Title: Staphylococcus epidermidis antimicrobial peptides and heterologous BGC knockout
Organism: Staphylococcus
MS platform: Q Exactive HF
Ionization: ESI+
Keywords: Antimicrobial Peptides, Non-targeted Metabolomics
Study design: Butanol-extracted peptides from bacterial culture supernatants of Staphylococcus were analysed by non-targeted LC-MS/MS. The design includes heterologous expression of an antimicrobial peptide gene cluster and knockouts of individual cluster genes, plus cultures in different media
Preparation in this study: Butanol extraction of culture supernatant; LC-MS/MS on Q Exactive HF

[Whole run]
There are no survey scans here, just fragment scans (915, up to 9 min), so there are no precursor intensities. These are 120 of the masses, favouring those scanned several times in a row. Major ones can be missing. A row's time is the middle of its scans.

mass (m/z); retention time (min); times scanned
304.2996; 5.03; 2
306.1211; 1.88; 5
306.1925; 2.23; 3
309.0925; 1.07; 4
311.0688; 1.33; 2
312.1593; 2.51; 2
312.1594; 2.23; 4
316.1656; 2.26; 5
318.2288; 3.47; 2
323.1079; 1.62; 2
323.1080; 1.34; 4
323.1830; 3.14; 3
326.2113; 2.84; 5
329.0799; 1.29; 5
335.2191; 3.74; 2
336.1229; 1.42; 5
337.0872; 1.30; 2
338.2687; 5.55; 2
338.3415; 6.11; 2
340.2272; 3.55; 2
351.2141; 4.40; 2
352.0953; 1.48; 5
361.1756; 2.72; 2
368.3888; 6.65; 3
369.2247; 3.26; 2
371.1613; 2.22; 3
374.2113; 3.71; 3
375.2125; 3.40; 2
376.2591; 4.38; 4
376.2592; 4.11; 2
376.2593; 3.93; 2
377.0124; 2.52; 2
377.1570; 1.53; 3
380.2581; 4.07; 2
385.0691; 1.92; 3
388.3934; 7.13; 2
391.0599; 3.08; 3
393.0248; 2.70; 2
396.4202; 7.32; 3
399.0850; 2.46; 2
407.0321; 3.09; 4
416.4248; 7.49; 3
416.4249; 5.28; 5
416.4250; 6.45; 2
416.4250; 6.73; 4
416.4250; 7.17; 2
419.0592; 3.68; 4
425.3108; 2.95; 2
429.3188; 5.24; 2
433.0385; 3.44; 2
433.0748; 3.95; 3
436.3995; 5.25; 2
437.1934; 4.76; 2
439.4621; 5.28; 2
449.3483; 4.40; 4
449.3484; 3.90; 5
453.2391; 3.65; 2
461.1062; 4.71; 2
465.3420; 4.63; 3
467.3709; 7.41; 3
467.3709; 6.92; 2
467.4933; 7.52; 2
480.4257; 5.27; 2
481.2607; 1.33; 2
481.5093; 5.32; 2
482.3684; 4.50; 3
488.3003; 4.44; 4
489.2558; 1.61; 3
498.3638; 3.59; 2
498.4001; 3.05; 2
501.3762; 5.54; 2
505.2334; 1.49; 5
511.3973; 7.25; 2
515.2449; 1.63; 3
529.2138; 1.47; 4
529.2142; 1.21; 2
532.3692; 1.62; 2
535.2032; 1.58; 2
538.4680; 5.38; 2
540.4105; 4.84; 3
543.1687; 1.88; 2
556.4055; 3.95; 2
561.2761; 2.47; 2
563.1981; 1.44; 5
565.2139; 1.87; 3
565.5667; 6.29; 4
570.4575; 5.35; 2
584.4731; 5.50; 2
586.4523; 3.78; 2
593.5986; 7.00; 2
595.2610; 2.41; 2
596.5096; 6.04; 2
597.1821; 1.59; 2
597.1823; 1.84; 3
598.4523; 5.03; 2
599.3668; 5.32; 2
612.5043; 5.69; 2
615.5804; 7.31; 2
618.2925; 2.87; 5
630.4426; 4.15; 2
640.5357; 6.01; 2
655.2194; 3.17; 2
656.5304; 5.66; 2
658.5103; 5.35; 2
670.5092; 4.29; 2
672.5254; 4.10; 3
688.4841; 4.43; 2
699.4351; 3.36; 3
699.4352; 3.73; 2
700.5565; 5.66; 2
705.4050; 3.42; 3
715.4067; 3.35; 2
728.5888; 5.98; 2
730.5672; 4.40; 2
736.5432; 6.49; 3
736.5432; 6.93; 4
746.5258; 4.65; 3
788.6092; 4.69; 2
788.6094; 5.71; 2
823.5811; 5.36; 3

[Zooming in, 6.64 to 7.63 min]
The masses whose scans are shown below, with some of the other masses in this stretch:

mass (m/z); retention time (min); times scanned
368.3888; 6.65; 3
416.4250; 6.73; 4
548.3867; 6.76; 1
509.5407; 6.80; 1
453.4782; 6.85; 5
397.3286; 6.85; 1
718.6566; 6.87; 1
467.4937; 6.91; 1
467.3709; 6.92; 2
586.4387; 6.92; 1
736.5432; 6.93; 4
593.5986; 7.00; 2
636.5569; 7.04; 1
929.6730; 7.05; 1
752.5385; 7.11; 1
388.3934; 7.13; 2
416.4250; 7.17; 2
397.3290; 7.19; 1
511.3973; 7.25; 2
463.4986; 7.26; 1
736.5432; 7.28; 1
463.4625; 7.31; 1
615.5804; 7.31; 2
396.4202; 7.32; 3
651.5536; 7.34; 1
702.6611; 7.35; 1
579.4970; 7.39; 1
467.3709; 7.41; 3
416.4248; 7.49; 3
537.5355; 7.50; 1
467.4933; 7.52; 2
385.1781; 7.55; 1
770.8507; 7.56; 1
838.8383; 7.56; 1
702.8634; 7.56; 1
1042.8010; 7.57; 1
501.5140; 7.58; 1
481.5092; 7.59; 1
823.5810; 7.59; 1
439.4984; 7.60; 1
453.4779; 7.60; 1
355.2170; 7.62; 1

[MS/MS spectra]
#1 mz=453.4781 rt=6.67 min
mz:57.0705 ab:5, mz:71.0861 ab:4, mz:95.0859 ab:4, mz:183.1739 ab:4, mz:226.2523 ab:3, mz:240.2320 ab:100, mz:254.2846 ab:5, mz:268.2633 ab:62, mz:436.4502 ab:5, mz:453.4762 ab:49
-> C29H61N2O+; most likely C29H60N2O as [M+H]+. No structure assigned. Likely class: Fatty Acyls.
Annotated peaks: m/z 57.0705 C4H9+ | m/z 71.0861 C5H11+ | m/z 95.0859 C7H11+ | m/z 183.1739 C12H23O+ | m/z 240.2320 C15H30NO+ | m/z 254.2846 C17H36N+ | m/z 268.2633 C17H34NO+ | m/z 453.4762 C29H61N2O+ precursor

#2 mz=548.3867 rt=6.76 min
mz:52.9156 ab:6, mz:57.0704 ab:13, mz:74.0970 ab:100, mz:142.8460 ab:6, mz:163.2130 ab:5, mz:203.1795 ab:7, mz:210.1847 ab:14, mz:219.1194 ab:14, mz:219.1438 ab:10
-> Fragments with one fitting formula: 74.0970 C4H12N+, 57.0704 C4H9+.

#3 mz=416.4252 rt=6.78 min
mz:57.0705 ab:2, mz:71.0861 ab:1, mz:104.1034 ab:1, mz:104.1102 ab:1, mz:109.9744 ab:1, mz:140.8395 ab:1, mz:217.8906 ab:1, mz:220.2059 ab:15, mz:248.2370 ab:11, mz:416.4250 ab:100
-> C29H54N+; most likely C29H54N as [M]+. No structure assigned.
Annotated peaks: m/z 57.0705 C4H9+ | m/z 71.0861 C5H11+ | m/z 220.2059 C15H26N+ | m/z 248.2370 C17H30N+ | m/z 416.4250 C29H54N+ precursor
Chance of each structure for C29H54N [M]+: 4-decyl-1-tetradecylpyridin-1-ium, CCCCCCCCCCCCCC[n+]1ccc(CCCCCCCCCC)cc1, p=0.24 | 3-decyl-1-tetradecylpyridin-1-ium, CCCCCCCCCCCCCC[n+]1cccc(CCCCCCCCCC)c1, p=0.12 | 1,4-didodecylpyridin-1-ium, CCCCCCCCCCCCc1cc[n+](CCCCCCCCCCCC)cc1, p=0.04 | CCCCCCCCCCCCCC[N+](C)(C)CCCCCCCc1ccccc1 (in silico), p=0.03 | CCCCCCCCCCCC[N+](C)(C)CCCCCCCCCc1ccccc1 (in silico), p=0.03 | something else, p=0.54

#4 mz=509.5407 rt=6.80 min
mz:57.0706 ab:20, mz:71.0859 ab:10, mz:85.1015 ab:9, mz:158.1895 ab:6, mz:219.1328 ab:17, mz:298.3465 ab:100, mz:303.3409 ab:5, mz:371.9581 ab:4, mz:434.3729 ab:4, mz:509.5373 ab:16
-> Best ion formula, uncertain: C33H69N2O+.
Annotated peaks: m/z 57.0706 C4H9+ | m/z 71.0859 C5H11+ | m/z 85.1015 C6H13+ | m/z 298.3465 C20H44N+ | m/z 509.5373 C33H69N2O+ precursor
Chance of each structure for C33H68N2O [M+H]+: 1,1-didecyl-3-dodecylurea, CCCCCCCCCCCCNC(=O)N(CCCCCCCCCC)CCCCCCCCCC, p=0.12 | something else, p=0.88

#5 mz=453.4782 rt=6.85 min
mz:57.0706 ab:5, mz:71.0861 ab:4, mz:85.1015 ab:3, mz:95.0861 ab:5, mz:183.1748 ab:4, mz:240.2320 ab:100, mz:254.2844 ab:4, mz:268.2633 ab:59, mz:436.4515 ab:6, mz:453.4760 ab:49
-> C29H61N2O+; most likely C29H60N2O as [M+H]+. No structure assigned. Likely class: Fatty Acyls.
Annotated peaks: m/z 57.0706 C4H9+ | m/z 95.0861 C7H11+ | m/z 183.1748 C12H23O+ | m/z 240.2320 C15H30NO+ | m/z 268.2633 C17H34NO+ | m/z 436.4515 C29H58NO+ loss of NH3 | m/z 453.4760 C29H61N2O+ precursor

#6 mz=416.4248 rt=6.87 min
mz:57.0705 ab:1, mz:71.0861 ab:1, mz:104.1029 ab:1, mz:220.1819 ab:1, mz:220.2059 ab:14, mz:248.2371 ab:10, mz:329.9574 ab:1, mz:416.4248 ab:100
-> Composition C29H54N+; not identified further.
Annotated peaks: m/z 57.0705 C4H9+ | m/z 71.0861 C5H11+ | m/z 220.2059 C15H26N+ | m/z 248.2371 C17H30N+ | m/z 416.4248 C29H54N+ precursor

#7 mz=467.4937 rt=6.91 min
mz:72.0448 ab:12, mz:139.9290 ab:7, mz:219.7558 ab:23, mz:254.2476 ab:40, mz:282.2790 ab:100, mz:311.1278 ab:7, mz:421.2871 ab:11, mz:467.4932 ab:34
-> Best ion formula, uncertain: C30H63N2O+.
Annotated peaks: m/z 72.0448 C3H6NO+ | m/z 254.2476 C16H32NO+ | m/z 282.2790 C18H36NO+ | m/z 467.4932 C30H63N2O+ precursor

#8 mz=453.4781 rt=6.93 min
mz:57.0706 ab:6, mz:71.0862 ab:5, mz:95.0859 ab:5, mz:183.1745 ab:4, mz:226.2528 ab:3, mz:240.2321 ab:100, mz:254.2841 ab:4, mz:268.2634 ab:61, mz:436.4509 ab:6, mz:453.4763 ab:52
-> C29H61N2O+; most likely C29H60N2O as [M+H]+. No structure assigned. Likely class: Fatty Acyls.
Annotated peaks: m/z 57.0706 C4H9+ | m/z 71.0862 C5H11+ | m/z 95.0859 C7H11+ | m/z 183.1745 C12H23O+ | m/z 240.2321 C15H30NO+ | m/z 254.2841 C17H36N+ | m/z 268.2634 C17H34NO+ | m/z 436.4509 C29H58NO+ loss of NH3 | m/z 453.4763 C29H61N2O+ precursor

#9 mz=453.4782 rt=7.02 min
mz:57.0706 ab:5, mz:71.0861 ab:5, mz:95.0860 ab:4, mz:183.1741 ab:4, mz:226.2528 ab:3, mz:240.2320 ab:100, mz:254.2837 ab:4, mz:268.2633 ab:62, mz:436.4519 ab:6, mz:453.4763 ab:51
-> C29H61N2O+; most likely C29H60N2O as [M+H]+. No structure assigned. Likely class: Fatty Acyls.
Annotated peaks: m/z 57.0706 C4H9+ | m/z 71.0861 C5H11+ | m/z 95.0860 C7H11+ | m/z 183.1741 C12H23O+ | m/z 240.2320 C15H30NO+ | m/z 268.2633 C17H34NO+ | m/z 436.4519 C29H58NO+ loss of NH3 | m/z 453.4763 C29H61N2O+ precursor

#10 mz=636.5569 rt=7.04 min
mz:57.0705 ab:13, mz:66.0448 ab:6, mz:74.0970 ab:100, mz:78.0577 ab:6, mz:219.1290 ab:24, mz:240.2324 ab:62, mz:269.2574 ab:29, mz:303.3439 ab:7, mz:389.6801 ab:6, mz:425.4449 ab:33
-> Best ion formula, uncertain: C39H74NO5+. This scan alone may not settle the call.
Annotated peaks: m/z 57.0705 C4H9+ | m/z 240.2324 C15H30NO+

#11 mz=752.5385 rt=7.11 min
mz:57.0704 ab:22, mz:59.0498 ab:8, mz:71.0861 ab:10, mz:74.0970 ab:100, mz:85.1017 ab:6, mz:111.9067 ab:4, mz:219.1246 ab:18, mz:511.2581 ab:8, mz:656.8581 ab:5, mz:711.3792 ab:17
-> Fragments with one fitting formula: 85.1017 C6H13+, 74.0970 C4H12N+, 71.0861 C5H11+, 57.0704 C4H9+.

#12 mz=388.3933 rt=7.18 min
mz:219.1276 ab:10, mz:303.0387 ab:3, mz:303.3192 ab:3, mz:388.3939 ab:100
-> Best ion formula, uncertain: C27H50N+.

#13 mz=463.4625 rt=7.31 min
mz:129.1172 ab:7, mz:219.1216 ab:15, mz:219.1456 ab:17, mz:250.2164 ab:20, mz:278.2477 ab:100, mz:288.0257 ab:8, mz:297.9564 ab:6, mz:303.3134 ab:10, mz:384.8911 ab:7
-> Best ion formula, uncertain: C30H59N2O+.
Annotated peaks: m/z 250.2164 C16H28NO+ | m/z 278.2477 C18H32NO+

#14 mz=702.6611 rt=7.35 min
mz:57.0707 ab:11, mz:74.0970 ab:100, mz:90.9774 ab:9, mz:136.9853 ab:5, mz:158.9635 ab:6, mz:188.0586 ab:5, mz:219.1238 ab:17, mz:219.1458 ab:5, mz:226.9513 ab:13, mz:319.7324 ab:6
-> Fragments with one fitting formula: 74.0970 C4H12N+. Formula candidates: C42H88NO6+, score 0.31.

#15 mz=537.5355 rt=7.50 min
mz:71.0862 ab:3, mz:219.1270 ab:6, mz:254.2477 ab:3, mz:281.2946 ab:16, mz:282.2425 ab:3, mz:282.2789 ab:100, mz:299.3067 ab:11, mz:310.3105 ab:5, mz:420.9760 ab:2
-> Tentatively N-[2-(hexadecanoylamino)ethyl]hexadecanamide, CCCCCCCCCCCCCCCC(=O)NCCNC(=O)CCCCCCCCCCCCCCC or a related isomer (C34H68N2O2, [M+H]+). Likely class: Fatty Acyls.
Annotated peaks: m/z 282.2789 C18H36NO+ | m/z 299.3067 C18H39N2O+ | m/z 310.3105 C20H40NO+

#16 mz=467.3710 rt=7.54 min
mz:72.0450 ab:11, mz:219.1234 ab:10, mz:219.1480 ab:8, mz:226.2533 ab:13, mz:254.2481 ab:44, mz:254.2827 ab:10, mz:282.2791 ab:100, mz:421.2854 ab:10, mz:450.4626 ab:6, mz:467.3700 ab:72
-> Fragments with one fitting formula: 72.0450 C3H6NO+.

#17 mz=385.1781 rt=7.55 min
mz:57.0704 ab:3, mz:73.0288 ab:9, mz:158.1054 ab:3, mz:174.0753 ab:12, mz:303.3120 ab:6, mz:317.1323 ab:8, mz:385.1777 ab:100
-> Fragments with one fitting formula: 73.0288 C3H5O2+, 57.0704 C4H9+.

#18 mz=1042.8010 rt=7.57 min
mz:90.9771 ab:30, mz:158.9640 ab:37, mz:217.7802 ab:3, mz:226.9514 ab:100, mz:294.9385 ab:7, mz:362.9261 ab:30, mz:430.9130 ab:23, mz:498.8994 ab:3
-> Reads as salt cluster ion.

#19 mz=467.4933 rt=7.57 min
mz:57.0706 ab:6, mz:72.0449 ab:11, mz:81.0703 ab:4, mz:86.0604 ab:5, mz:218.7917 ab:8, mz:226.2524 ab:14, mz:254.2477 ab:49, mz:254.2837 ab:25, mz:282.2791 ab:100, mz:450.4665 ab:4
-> Composition C30H63N2O+; not identified further.
Annotated peaks: m/z 57.0706 C4H9+ | m/z 72.0449 C3H6NO+ | m/z 81.0703 C6H9+ | m/z 86.0604 C4H8NO+ | m/z 254.2477 C16H32NO+ | m/z 282.2791 C18H36NO+

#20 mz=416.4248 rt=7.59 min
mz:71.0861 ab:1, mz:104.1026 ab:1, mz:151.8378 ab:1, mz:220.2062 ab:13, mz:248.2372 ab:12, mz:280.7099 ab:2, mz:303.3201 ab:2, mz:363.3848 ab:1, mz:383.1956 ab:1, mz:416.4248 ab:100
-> Formula candidates: C29H54N+, score 0.89. If C29H54N+: peaks explained: 248.2372 C17H30N+, 220.2062 C15H26N+, 71.0861 C5H11+.

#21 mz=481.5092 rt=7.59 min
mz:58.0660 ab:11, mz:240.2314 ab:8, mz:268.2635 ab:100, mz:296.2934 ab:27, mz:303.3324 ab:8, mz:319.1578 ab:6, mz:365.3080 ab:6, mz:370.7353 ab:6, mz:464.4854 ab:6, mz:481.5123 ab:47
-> Formula candidates: C31H65N2O+, score 0.49.

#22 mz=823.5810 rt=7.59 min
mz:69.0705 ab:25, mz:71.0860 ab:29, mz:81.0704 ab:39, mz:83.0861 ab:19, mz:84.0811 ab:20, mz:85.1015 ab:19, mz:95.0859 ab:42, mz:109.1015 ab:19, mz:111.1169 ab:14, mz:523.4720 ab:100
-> Tentatively CCCCCCCCCCCCCCC(=O)OCC(COP(=O)(O)OCC(O)COC(=O)C(N)CCCCN)OC(=O)CCCCCCCCCCCCCC or a related isomer (C42H83N2O11P, [M+H]+). Likely class: Glycerophospholipids.
Annotated peaks: m/z 69.0705 C5H9+ | m/z 71.0860 C5H11+ | m/z 81.0704 C6H9+ | m/z 83.0861 C6H11+ | m/z 84.0811 C5H10N+ | m/z 85.1015 C6H13+ | m/z 95.0859 C7H11+ | m/z 109.1015 C8H13+ | m/z 111.1169 C8H15+ | m/z 523.4720 C33H63O4+
Chance of each structure for C42H83N2O11P [M+H]+: CCCCCCCCCCCCCCC(=O)OCC(COP(=O)(O)OCC(O)COC(=O)C(N)CCCCN)OC(=O)CCCCCCCCCCCCCC, p=0.16 | CC(C)CCCCCCCCCCCC(=O)OCC(COP(=O)(O)OCC(O)COC(=O)C(N)CCCCN)OC(=O)CCCCCCCCCCCC(C)C (in silico), p=0.06 | something else, p=0.78

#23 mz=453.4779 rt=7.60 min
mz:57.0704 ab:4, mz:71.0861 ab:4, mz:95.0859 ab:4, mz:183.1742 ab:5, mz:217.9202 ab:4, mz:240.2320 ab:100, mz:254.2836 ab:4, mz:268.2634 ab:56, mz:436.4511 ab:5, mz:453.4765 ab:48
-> C29H61N2O+; most likely C29H60N2O as [M+H]+. No structure assigned. Likely class: Fatty Acyls.
Annotated peaks: m/z 57.0704 C4H9+ | m/z 183.1742 C12H23O+ | m/z 240.2320 C15H30NO+ | m/z 268.2634 C17H34NO+ | m/z 436.4511 C29H58NO+ loss of NH3 | m/z 453.4765 C29H61N2O+ precursor

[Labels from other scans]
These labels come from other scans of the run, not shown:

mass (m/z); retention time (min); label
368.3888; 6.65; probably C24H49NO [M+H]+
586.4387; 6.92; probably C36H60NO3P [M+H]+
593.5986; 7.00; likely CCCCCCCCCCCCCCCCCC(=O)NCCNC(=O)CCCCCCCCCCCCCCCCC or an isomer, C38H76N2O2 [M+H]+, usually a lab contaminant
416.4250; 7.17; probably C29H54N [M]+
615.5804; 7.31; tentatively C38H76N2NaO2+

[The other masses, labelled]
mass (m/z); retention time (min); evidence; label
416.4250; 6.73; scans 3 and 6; probably C29H54N [M]+
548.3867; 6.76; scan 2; unlabelled
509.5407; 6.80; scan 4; tentatively C33H69N2O+
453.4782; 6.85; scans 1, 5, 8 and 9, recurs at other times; probably C29H60N2O [M+H]+ (perhaps background, or a peak's tail)
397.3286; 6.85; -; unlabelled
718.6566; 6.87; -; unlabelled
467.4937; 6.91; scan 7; tentatively C30H63N2O+
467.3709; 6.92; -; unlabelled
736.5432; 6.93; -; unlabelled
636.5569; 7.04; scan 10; tentatively C39H74NO5+
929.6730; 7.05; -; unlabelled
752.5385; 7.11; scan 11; unlabelled
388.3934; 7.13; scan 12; tentatively C27H50N+
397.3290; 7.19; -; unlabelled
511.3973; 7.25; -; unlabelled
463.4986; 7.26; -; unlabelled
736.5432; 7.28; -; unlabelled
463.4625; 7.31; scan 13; tentatively C30H59N2O+
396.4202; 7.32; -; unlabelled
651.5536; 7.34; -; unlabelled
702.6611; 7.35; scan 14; unlabelled
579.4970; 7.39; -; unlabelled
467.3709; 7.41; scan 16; unlabelled
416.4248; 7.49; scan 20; unlabelled
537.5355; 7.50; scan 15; tentatively N-[2-(hexadecanoylamino)ethyl]hexadecanamide or an isomer, C34H68N2O2 [M+H]+, usually a lab contaminant
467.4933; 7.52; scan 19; C30H63N2O+
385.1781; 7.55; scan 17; unlabelled
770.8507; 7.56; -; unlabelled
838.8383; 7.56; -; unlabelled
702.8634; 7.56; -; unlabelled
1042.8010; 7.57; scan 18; probably a salt cluster ion
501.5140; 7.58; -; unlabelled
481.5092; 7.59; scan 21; unlabelled
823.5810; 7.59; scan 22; tentatively CCCCCCCCCCCCCCC(=O)OCC(COP(=O)(O)OCC(O)COC(=O)C(N)CCCCN)OC(=O)CCCCCCCCCCCCCC or an isomer, C42H83N2O11P [M+H]+
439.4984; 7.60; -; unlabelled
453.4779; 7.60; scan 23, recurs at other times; probably C29H60N2O [M+H]+ (perhaps background, or a peak's tail)
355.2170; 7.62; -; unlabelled